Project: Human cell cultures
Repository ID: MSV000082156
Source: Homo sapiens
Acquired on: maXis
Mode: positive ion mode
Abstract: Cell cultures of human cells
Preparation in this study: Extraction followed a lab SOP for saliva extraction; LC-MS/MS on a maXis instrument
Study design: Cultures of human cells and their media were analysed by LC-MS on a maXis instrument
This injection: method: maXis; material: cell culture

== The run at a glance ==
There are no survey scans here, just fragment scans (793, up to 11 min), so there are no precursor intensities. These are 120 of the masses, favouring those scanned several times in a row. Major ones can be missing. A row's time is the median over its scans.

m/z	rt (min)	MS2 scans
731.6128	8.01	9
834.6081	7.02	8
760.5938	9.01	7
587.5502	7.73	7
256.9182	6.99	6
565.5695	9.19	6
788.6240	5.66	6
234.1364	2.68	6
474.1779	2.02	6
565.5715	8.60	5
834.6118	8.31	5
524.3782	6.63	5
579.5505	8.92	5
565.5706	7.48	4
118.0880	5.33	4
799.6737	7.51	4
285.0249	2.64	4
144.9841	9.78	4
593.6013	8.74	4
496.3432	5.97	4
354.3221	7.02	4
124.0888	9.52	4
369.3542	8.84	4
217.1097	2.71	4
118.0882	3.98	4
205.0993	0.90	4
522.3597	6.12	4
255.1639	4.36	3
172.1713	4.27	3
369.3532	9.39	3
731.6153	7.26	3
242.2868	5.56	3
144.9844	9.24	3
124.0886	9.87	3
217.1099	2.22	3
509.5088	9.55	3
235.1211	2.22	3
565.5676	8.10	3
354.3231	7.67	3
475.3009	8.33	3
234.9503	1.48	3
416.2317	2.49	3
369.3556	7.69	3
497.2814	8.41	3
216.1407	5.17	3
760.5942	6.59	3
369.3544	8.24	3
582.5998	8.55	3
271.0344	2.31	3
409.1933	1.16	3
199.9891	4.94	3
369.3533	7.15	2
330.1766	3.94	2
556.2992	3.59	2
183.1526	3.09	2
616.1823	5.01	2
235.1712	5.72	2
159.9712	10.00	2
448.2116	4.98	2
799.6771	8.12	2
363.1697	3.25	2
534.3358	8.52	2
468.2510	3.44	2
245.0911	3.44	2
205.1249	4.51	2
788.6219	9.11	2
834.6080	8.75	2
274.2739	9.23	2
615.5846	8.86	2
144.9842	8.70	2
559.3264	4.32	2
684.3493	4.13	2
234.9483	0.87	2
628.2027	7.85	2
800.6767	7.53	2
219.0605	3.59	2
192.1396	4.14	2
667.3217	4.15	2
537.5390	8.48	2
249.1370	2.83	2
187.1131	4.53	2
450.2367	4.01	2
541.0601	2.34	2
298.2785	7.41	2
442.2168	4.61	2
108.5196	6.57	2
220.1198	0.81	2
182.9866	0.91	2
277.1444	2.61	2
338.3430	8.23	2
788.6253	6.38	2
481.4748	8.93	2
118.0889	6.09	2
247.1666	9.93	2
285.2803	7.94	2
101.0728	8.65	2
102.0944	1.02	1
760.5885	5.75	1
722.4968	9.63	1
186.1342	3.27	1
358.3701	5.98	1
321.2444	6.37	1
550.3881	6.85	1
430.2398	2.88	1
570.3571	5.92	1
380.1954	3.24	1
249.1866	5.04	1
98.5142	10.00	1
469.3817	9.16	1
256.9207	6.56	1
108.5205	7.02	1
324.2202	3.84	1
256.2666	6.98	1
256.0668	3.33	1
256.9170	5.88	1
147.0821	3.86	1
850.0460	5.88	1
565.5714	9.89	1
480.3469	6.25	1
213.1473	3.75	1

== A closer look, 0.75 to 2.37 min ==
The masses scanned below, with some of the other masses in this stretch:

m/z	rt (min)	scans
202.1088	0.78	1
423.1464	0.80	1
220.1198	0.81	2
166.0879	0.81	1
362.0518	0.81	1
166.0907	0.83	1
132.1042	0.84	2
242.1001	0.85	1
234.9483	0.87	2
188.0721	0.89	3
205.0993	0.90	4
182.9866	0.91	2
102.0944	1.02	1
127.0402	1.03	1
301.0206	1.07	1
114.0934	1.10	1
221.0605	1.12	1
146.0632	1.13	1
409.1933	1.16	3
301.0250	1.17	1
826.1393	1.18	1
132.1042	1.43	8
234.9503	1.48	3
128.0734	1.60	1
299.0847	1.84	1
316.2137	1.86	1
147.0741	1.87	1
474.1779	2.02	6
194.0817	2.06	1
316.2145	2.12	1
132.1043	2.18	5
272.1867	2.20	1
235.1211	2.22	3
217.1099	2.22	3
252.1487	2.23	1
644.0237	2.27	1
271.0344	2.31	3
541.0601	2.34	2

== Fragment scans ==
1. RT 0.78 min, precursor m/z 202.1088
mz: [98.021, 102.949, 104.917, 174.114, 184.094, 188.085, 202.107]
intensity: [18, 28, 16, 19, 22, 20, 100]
Ion formula C9H16NO4+; adduct and structure open. This scan alone may not settle the call.

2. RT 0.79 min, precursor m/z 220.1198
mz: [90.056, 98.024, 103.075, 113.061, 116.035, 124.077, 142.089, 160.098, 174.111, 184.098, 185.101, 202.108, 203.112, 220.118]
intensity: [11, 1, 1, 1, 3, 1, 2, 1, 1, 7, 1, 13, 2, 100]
pantothenic acid, C9H17NO5, [M+H]+, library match (level 2). SMILES CC(C)(CO)C(O)C(=O)NCCC(=O)O. Compound class: Organooxygen compounds.
Peak assignments:
  90.056: C3H8NO2+ loss of C6H10O3
  98.024: C4H4NO2+
  103.075: C5H11O2+ from *C(O)C(C)(C)CO
  116.035: C4H6NO3+ from *C(=O)NCCC(=O)O
  124.077: C7H10NO+
  160.098: C7H14NO3+ from *CNC(=O)C(O)C(C)(C)CO
  184.098: C9H14NO3+ loss of 2 H2O
  202.108: C9H16NO4+ loss of H2O
  220.118: C9H18NO5+ (precursor)

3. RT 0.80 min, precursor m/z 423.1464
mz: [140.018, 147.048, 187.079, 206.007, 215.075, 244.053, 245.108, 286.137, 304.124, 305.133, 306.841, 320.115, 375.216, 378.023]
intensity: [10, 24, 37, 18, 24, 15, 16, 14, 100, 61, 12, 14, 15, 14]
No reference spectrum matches. Formula candidates: C16H27N2O9S+, score 0.11.

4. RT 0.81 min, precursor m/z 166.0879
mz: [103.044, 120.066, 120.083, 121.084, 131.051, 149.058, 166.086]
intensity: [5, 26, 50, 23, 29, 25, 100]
C9H12NO2+; most likely C9H11NO2 as [M+H]+. No structure assigned.

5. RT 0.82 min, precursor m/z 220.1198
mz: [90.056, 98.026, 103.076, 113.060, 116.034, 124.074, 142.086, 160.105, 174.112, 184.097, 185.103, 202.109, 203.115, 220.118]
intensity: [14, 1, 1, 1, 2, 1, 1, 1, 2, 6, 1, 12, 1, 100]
Putatively pantothenic acid (C9H17NO5, [M+H]+): CC(C)(CO)C(O)C(=O)NCCC(=O)O. (Organooxygen compounds).
Peak assignments:
  90.056: C3H8NO2+ loss of C6H10O3
  103.076: C5H11O2+ from *C(O)C(C)(C)CO
  116.034: C4H6NO3+ from *C(=O)NCCC(=O)O
  174.112: C8H16NO3+ loss of CH2O2
  184.097: C9H14NO3+ loss of 2 H2O
  202.109: C9H16NO4+ loss of H2O
  220.118: C9H18NO5+ (precursor)

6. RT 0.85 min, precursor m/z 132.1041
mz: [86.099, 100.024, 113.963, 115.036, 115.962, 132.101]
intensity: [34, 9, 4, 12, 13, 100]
Ion formula probably C6H14NO2+.

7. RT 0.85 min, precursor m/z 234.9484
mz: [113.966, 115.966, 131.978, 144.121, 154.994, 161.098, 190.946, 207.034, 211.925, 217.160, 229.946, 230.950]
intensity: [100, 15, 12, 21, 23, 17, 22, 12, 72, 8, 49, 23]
Reads as inorganic or metal-containing ion. This scan alone may not settle the call.

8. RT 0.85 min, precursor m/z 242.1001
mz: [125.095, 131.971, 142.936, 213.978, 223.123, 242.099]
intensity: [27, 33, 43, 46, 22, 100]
Appears at about the same time as scan 2, and together they fit one molecule, C9H17NO5, as [M+H]+ there and [M+Na]+ here. That would make the ion C9H17NNaO5+.

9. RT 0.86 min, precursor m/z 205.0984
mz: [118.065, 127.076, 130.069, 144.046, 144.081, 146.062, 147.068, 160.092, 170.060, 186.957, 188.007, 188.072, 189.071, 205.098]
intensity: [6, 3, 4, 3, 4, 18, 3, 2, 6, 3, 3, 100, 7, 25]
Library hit: Tryptophan; C11H12N2O2; [M+H]+; NC(Cc1c[nH]c2ccccc12)C(=O)O. Ambiguous: O=C(O)CNCc1c[nH]c2ccccc12 fits too. Compound class: Organoheterocyclic compounds / Indoles and derivatives.
Peak assignments:
  118.065: C8H8N+ loss of C3H5NO2
  144.081: C10H10N+ loss of CH3NO2
  146.062: C9H8NO+ loss of C2H5NO
  170.060: C11H8NO+ loss of H2O + NH3
  188.072: C11H10NO2+ loss of NH3
  205.098: C11H13N2O2+ (precursor)

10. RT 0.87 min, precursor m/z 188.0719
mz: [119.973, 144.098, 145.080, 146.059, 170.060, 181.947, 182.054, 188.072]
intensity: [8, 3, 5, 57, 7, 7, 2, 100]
Comes out with scan 9, and together they fit one molecule, C11H12N2O2, as [M+H]+ there and [M+H-NH3]+ here. So this ion is probably C11H10NO2+.
Peak assignments:
  146.059: C9H8NO+ loss of C2H2O
  170.060: C11H8NO+ loss of H2O
  188.072: C11H10NO2+ (precursor)

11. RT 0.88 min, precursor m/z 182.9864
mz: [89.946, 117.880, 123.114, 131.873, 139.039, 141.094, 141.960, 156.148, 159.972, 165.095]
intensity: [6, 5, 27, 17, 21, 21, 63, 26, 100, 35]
Reads as inorganic or metal-containing ion. This scan alone may not settle the call.

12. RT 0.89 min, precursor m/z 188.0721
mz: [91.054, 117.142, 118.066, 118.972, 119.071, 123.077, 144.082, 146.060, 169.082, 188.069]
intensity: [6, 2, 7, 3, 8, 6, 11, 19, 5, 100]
Elutes with scan 9, and together they fit one molecule, C11H12N2O2, as [M+H]+ there and [M+H-NH3]+ here. That would make the ion C11H10NO2+.
Peak assignments:
  91.054: C7H7+ loss of C4H3NO2
  118.066: C8H8N+ loss of C3H2O2
  144.082: C10H10N+ loss of CO2
  146.060: C9H8NO+ loss of C2H2O
  188.069: C11H10NO2+ (precursor)

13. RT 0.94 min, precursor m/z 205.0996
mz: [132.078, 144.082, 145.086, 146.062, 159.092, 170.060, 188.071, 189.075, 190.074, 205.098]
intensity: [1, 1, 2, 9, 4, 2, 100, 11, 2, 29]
Likely Tryptophan, NC(Cc1c[nH]c2ccccc12)C(=O)O (C11H12N2O2, [M+H]+). Class: Indoles and derivatives.
Peak assignments:
  146.062: C9H8NO+ loss of C2H5NO
  159.092: C10H11N2+ tryptophan immonium
  188.071: C11H10NO2+ loss of NH3
  205.098: C11H13N2O2+ (precursor)
Possible structures for C11H12N2O2 [M+H]+ (probability):
  0.82 Tryptophan, NC(Cc1c[nH]c2ccccc12)C(=O)O
  0.18 none of these

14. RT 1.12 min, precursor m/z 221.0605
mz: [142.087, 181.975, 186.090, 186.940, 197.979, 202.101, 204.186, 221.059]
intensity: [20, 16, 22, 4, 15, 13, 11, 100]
Ion formula C10H10ClN4+; adduct and structure open. This scan alone may not settle the call.

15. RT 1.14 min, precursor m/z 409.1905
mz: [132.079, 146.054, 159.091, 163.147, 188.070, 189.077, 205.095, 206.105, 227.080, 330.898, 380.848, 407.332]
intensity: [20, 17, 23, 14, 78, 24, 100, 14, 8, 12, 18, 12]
Ion formula C22H25N4O4+; adduct and structure open. Class: Indoles and derivatives.
Peak assignments:
  159.091: C10H11N2+
  189.077: C9H9N4O+
  205.095: C6H13N4O4+

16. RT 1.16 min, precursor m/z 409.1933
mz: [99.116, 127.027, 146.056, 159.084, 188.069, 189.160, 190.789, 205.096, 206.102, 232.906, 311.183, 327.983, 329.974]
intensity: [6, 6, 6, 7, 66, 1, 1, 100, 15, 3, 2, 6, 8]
Ion formula C22H25N4O4+; adduct and structure open. Class: Indoles and derivatives.
Peak assignments:
  99.116: C7H15+
  146.056: C4H8N3O3+
  188.069: C6H10N3O4+

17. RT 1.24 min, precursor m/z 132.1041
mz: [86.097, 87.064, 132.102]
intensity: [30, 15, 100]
Ion formula probably C6H14NO2+. This scan alone may not settle the call.
Peak assignments:
  86.097: C5H12N+ loss of CH2O2
  132.102: C6H14NO2+ (precursor)
Possible structures for C6H13NO2 [M+H]+ (probability):
  0.11 Leucine, CC(C)CC(N)C(=O)O
  0.89 none of these

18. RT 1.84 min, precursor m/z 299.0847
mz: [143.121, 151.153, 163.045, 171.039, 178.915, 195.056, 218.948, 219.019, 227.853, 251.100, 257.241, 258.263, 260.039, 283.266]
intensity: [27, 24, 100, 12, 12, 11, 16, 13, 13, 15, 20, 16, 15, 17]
Ion formula probably C11H15N4O4S+. This scan alone may not settle the call.

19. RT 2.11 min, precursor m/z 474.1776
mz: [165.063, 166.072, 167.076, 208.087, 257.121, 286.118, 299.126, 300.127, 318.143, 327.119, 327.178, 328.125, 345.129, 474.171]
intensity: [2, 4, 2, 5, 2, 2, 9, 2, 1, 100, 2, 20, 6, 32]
[M+H]+ of Folinic acid (C20H23N7O7); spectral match. N=c1nc(O)c2c([nH]1)NCC(CNc1ccc(C(=O)NC(CCC(=O)O)C(=O)O)cc1)N2C=O. Belongs to Pteridines and derivatives.
Peak assignments:
  208.087: C13H10N3+
  474.171: C20H24N7O7+ (precursor)

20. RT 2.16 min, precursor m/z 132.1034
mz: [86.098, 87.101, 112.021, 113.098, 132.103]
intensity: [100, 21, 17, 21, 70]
C6H14NO2+; most likely C6H13NO2 as [M+H]+. No structure assigned. Class: Carboxylic acids and derivatives.
Peak assignments:
  86.098: C5H12N+ loss of CH2O2
  132.103: C6H14NO2+ (precursor)
Possible structures for C6H13NO2 [M+H]+ (probability):
  0.30 Leucine, CC(C)CC(N)C(=O)O
  0.04 Isoleucine, CCC(C)C(N)C(=O)O
  0.66 none of these

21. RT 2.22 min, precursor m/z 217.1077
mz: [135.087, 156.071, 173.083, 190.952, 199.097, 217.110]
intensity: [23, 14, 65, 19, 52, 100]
Ion formula probably C10H17O5+. This ion alone may not settle the call.
Peak assignments:
  173.083: C8H13O4+ loss of C2H4O
  199.097: C10H15O4+ loss of H2O
  217.110: C10H17O5+ (precursor)

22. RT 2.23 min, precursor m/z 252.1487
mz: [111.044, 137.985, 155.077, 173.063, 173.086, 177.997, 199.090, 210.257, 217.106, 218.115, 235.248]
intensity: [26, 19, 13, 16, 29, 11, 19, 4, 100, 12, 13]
Ion formula probably C10H22NO6+. This ion alone may not settle the call.
Peak assignments:
  111.044: C6H7O2+
  217.106: C10H17O5+ loss of H2O + NH3

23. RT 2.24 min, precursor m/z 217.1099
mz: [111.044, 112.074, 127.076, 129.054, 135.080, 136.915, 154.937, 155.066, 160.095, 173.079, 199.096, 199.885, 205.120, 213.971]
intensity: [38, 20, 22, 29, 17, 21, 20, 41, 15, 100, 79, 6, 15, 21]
Ion formula C10H17O5+; adduct and structure open. This scan alone may not settle the call.

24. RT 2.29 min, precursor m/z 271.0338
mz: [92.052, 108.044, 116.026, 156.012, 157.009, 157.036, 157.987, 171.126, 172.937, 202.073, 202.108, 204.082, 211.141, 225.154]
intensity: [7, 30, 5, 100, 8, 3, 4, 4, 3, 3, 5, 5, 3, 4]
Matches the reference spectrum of sulfamethizole. Formula C9H10N4O2S2, ion [M+H]+, structure N(c1nnc(C)s1)S(=O)(=O)c1ccc(N)cc1. Class: Benzenoids / Benzene and substituted derivatives.
Peak assignments:
  156.012: C6H6NO2S+ from *S(=O)(=O)c1ccc(N)cc1

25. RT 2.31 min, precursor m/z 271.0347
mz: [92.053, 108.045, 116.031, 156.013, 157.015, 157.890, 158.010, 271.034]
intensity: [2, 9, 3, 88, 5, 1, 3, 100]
C9H10N4O2S2, seen as [M+H]+; assigned to sulfamethizole, Cc1nnc(NS(=O)(=O)c2ccc(N)cc2)s1. Class: Benzene and substituted derivatives.
Peak assignments:
  108.045: C6H6NO+ loss of C3H5N3OS2
  156.013: C6H6NO2S+ from *S(=O)(=O)c1ccc(N)cc1
  271.034: C9H11N4O2S2+ (precursor)
Possible structures for C9H10N4O2S2 [M+H]+ (probability):
  0.94 sulfamethizole, Cc1nnc(NS(=O)(=O)c2ccc(N)cc2)s1
  0.06 none of these

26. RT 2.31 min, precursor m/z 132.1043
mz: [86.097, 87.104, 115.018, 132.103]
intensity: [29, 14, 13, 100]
C6H14NO2+; most likely C6H13NO2 as [M+H]+. No structure assigned. This scan alone may not settle the call.
Peak assignments:
  86.097: C5H12N+ loss of CH2O2
  132.103: C6H14NO2+ (precursor)
Possible structures for C6H13NO2 [M+H]+ (probability):
  0.24 Leucine, CC(C)CC(N)C(=O)O
  0.03 Isoleucine, CCC(C)C(N)C(=O)O
  0.73 none of these

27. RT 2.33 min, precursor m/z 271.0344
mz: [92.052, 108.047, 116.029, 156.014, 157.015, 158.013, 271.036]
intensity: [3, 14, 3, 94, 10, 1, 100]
[M+H]+ of sulfamethizole (C9H10N4O2S2); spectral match. Cc1nnc(NS(=O)(=O)c2ccc(N)cc2)s1. (Benzenoids / Benzene and substituted derivatives).
Peak assignments:
  116.029: C3H6N3S+ loss of C6H5NO2S
  271.036: C9H11N4O2S2+ (precursor)

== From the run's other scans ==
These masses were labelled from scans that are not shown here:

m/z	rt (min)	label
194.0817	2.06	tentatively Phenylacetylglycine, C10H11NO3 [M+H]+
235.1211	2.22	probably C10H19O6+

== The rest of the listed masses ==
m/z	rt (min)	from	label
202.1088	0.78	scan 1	probably C9H16NO4+
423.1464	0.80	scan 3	unlabelled
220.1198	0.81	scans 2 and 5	putatively pantothenic acid, C9H17NO5 [M+H]+
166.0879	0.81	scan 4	probably C9H11NO2 [M+H]+
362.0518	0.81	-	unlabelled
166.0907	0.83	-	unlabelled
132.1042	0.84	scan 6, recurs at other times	tentatively C6H14NO2+ (perhaps background, or a peak's tail)
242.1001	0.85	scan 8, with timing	probably [M+Na]+ of the molecule that gives 220.1198 (putatively pantothenic acid)
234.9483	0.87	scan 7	probably an inorganic or metal-containing ion
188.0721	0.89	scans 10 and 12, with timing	probably [M+H-NH3]+ of the molecule that gives 205.0993 (putatively Tryptophan or an isomer)
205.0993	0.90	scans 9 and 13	putatively Tryptophan or an isomer, C11H12N2O2 [M+H]+
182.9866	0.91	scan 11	probably an inorganic or metal-containing ion
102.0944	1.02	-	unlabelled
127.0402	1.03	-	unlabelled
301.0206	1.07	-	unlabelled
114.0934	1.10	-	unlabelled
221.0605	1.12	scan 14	probably C10H10ClN4+
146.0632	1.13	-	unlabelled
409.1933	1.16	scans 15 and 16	C22H25N4O4+
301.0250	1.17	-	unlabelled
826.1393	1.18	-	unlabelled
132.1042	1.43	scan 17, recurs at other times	tentatively C6H14NO2+ (perhaps background, or a peak's tail)
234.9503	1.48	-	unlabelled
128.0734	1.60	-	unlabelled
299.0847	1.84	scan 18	tentatively C11H15N4O4S+
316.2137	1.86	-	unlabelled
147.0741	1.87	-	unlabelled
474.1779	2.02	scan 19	putatively Folinic acid, C20H23N7O7 [M+H]+
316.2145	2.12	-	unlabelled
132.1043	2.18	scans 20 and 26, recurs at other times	probably C6H13NO2 [M+H]+ (perhaps background, or a peak's tail)
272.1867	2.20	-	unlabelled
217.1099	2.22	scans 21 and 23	tentatively C10H17O5+
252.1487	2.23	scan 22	tentatively C10H22NO6+
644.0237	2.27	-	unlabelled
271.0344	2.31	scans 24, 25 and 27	putatively sulfamethizole, C9H10N4O2S2 [M+H]+, often an added standard
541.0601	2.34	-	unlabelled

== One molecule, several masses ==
- At 0.81 min, 2 masses probably come from one molecule, putatively pantothenic acid (C9H17NO5): 220.1198 [M+H]+ and 242.1001 [M+Na]+.
- At 0.90 min, 2 masses probably come from one molecule, putatively Tryptophan or an isomer (C11H12N2O2): 205.0993 [M+H]+ and 188.0721 [M+H-NH3]+.